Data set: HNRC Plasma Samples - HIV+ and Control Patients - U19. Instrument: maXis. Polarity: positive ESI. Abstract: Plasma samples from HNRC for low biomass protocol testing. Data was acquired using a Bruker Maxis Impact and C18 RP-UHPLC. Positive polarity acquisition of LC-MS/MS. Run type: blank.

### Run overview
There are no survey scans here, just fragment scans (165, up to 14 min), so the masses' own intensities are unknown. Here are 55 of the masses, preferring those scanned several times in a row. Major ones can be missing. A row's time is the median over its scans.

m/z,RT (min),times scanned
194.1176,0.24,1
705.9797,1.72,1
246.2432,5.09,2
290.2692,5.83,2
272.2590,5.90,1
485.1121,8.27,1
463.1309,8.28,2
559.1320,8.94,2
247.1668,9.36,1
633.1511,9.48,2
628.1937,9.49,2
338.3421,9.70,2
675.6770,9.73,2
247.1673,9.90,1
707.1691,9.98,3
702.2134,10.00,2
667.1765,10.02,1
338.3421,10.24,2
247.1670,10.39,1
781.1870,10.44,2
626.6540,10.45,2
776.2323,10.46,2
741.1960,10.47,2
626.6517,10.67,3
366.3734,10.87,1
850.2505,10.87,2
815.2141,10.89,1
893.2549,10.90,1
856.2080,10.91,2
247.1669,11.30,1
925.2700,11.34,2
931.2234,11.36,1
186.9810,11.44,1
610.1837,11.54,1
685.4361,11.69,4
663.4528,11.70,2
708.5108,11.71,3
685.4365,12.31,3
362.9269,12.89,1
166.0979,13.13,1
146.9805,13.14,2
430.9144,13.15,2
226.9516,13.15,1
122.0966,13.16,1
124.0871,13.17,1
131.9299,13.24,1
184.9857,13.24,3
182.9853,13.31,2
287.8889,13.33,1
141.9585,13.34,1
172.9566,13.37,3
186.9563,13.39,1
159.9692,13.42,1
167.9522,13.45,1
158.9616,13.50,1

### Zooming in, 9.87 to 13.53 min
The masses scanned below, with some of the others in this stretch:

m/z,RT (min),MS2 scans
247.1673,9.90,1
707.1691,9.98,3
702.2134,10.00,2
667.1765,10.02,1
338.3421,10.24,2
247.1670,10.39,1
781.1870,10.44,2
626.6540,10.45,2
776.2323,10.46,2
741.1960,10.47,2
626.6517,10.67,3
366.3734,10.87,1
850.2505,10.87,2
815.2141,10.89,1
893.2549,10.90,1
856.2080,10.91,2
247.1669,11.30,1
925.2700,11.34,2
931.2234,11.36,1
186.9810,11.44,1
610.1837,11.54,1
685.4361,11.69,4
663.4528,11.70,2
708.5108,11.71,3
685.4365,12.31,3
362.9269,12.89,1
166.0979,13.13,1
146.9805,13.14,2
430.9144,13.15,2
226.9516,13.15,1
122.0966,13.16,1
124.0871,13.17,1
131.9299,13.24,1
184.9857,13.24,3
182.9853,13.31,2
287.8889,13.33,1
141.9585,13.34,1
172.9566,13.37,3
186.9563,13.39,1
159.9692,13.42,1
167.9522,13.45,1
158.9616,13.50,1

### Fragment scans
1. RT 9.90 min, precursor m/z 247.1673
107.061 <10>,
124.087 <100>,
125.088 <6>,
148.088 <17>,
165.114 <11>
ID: Best ion formula, uncertain: C12H19N6+.

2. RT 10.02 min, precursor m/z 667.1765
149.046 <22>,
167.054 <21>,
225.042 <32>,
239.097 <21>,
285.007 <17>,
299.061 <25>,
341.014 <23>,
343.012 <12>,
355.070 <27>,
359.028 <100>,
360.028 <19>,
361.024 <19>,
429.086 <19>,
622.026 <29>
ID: Reads as siloxane background ion.

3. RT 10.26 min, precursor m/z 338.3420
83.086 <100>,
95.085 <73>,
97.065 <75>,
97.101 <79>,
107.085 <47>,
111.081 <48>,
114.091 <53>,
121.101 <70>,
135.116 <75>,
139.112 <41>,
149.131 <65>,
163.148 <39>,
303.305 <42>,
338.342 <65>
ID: Precursor loses H2O + NH3 to 303.305. C22H44NO+; most likely C22H43NO as [M+H]+. No structure assigned. Likely class: Fatty Acyls.

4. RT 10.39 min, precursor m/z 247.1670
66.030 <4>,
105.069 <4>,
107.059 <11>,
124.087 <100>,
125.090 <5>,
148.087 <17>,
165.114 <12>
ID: Best ion formula, uncertain: C12H19N6+.

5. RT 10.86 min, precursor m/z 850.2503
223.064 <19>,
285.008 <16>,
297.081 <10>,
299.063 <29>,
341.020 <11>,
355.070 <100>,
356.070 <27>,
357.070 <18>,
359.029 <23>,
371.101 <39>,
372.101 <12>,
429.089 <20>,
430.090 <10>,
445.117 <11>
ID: Reads as siloxane background ion.

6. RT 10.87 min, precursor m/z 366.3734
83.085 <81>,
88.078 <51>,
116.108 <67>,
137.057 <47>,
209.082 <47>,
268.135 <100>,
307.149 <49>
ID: Assigned product ions: 116.108 C6H14NO+, 83.085 C6H11+. Best ion formula, uncertain: C24H48NO+. Much of the strong signal is not assigned to this ion.

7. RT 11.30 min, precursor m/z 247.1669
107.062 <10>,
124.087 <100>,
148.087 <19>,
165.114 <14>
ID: Best ion formula, uncertain: C12H19N6+.

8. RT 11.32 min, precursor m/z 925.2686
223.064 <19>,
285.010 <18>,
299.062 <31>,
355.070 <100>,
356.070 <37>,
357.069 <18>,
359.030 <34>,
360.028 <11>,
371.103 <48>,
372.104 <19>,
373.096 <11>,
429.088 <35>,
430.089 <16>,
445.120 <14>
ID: Reads as siloxane background ion.

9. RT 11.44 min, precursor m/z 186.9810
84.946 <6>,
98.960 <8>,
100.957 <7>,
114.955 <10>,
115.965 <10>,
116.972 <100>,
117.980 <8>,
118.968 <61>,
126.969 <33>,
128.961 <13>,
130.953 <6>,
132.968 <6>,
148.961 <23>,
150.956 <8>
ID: Reads as inorganic or metal-containing ion.

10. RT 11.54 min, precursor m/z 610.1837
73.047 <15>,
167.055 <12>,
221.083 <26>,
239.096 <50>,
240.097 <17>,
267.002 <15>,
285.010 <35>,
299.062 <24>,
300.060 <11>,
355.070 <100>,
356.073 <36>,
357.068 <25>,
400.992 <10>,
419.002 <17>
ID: Reads as siloxane background ion.

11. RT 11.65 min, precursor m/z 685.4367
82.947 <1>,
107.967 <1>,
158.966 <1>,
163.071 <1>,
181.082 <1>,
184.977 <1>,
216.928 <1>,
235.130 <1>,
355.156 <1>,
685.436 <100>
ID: Best ion formula, uncertain: C42H63NaO4P+. This ion alone may not settle the call.

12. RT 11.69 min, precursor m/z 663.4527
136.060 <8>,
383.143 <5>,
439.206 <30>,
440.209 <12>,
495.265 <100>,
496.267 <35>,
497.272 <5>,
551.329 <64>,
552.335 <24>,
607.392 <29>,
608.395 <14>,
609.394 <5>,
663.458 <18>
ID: The precursor loses C4H8 (butene) to 607.392. [M+H]+, C42H63O4P, CC(C)(C)c1ccc(OP(=O)(Oc2ccc(C(C)(C)C)cc2C(C)(C)C)Oc2ccc(C(C)(C)C)cc2C(C)(C)C)c(C(C)(C)C)c1, Tris(2,4-di-tert-butylphenyl)phosphate [level 2]. (Organic phosphoric acids and derivatives)

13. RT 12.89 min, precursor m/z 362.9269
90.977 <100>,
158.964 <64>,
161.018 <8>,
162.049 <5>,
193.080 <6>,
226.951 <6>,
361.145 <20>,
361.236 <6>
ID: Reads as salt cluster ion.

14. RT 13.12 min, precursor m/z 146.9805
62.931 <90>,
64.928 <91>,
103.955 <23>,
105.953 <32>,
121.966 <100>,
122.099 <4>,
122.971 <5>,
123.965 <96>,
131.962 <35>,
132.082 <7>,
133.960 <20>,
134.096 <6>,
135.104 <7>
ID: Reads as inorganic or metal-containing ion.

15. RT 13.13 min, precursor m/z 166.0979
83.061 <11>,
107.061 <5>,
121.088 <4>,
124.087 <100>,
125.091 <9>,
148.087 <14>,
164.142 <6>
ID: Precursor loses H2O to 148.087, C2H2O to 124.087. C8H12N3O+; most likely C8H11N3O as [M+H]+. No structure assigned. A better scan would help confirm this.

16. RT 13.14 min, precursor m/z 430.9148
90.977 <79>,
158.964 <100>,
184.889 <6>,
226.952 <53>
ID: Reads as salt cluster ion.

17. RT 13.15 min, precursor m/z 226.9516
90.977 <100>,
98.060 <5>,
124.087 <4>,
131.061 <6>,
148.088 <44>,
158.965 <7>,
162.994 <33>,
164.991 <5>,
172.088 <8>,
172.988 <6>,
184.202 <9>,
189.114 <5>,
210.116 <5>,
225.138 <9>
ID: Reads as salt cluster ion.

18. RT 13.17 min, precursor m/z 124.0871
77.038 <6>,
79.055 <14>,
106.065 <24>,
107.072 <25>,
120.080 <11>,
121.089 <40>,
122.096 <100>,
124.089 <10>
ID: Ion formula C6H10N3+; adduct and structure open. May be an in-source fragment. Much of the strong signal is not assigned to this ion.

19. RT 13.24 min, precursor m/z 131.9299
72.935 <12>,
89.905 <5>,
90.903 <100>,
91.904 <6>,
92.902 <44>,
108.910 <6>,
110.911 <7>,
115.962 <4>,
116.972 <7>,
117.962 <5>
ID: Reads as inorganic or metal-containing ion.

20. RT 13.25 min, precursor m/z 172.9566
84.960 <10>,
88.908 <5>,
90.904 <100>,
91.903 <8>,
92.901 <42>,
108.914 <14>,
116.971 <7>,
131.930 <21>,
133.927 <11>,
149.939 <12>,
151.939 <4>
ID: Reads as inorganic or metal-containing ion.

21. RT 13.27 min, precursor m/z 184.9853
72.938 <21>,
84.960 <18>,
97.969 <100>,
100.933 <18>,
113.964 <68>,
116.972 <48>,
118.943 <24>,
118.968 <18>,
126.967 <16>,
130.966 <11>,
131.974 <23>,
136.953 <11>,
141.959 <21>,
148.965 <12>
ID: Reads as inorganic or metal-containing ion.

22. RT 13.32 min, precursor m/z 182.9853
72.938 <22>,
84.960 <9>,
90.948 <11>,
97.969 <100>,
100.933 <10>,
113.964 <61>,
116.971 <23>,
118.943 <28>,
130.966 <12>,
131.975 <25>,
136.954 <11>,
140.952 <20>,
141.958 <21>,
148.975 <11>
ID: Reads as inorganic or metal-containing ion.

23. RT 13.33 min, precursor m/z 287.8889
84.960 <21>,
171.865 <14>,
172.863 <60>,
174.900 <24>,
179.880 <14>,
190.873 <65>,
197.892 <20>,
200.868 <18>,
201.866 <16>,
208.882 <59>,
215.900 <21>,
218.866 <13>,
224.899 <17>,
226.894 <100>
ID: Reads as inorganic or metal-containing ion.

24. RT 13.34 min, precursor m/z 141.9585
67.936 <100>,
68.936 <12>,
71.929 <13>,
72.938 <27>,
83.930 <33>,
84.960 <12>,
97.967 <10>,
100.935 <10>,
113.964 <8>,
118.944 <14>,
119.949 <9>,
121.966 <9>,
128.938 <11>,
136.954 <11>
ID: Reads as inorganic or metal-containing ion.

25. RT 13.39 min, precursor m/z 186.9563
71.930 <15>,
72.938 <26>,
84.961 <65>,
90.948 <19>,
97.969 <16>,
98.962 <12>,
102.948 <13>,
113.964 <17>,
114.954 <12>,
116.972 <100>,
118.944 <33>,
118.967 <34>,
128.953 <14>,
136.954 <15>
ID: Reads as inorganic or metal-containing ion.

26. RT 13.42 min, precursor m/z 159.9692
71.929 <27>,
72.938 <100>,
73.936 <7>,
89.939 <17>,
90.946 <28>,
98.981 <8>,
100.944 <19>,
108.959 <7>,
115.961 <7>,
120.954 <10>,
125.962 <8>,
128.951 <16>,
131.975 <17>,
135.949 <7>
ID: Reads as inorganic or metal-containing ion.

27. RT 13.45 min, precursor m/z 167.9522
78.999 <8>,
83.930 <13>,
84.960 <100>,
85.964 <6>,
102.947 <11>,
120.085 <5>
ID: Reads as inorganic or metal-containing ion. A better scan would help confirm this.

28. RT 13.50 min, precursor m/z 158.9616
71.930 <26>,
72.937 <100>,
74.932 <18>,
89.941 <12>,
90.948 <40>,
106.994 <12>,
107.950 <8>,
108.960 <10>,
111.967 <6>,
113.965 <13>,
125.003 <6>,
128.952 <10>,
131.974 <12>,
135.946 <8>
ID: Reads as salt cluster ion.

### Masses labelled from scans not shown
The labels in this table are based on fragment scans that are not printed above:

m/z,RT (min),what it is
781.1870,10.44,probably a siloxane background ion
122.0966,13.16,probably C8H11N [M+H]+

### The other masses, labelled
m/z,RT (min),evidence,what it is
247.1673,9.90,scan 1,tentatively C12H19N6+
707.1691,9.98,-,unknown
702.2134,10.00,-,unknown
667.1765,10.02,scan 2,probably a siloxane background ion
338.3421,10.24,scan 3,probably C22H43NO [M+H]+
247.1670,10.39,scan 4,tentatively C12H19N6+
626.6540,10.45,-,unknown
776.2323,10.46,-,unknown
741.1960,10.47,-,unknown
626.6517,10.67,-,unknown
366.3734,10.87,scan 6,tentatively C24H48NO+ (the spectrum may be mixed)
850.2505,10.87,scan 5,probably a siloxane background ion
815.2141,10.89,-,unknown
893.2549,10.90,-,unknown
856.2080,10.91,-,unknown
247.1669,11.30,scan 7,tentatively C12H19N6+
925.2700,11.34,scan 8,probably a siloxane background ion
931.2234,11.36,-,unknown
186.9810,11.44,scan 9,probably an inorganic or metal-containing ion
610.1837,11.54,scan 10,probably a siloxane background ion
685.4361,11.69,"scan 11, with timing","probably [M+Na]+ of the molecule that gives 663.4528 (putatively Tris(2,4-di-tert-butylphenyl)phosphate), usually a lab contaminant"
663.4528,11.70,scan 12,"putatively Tris(2,4-di-tert-butylphenyl)phosphate, C42H63O4P [M+H]+, usually a lab contaminant"
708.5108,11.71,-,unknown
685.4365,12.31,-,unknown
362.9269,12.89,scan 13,probably a salt cluster ion
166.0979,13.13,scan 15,probably C8H11N3O [M+H]+
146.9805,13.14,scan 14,probably an inorganic or metal-containing ion
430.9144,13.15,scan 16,probably a salt cluster ion
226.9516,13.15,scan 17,probably a salt cluster ion
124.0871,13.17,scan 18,probably C6H10N3+ (the spectrum may be mixed)
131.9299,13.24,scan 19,probably an inorganic or metal-containing ion
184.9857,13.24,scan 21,probably an inorganic or metal-containing ion
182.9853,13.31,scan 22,probably an inorganic or metal-containing ion
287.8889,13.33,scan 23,probably an inorganic or metal-containing ion
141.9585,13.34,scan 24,probably an inorganic or metal-containing ion
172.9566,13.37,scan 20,probably an inorganic or metal-containing ion
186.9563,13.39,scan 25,probably an inorganic or metal-containing ion
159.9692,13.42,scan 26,probably an inorganic or metal-containing ion
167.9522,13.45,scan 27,probably an inorganic or metal-containing ion
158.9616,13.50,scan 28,probably a salt cluster ion

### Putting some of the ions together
- At 11.70 min, 2 masses probably come from one molecule, putatively Tris(2,4-di-tert-butylphenyl)phosphate (C42H63O4P), usually a lab contaminant: 663.4528 [M+H]+ and 685.4361 [M+Na]+.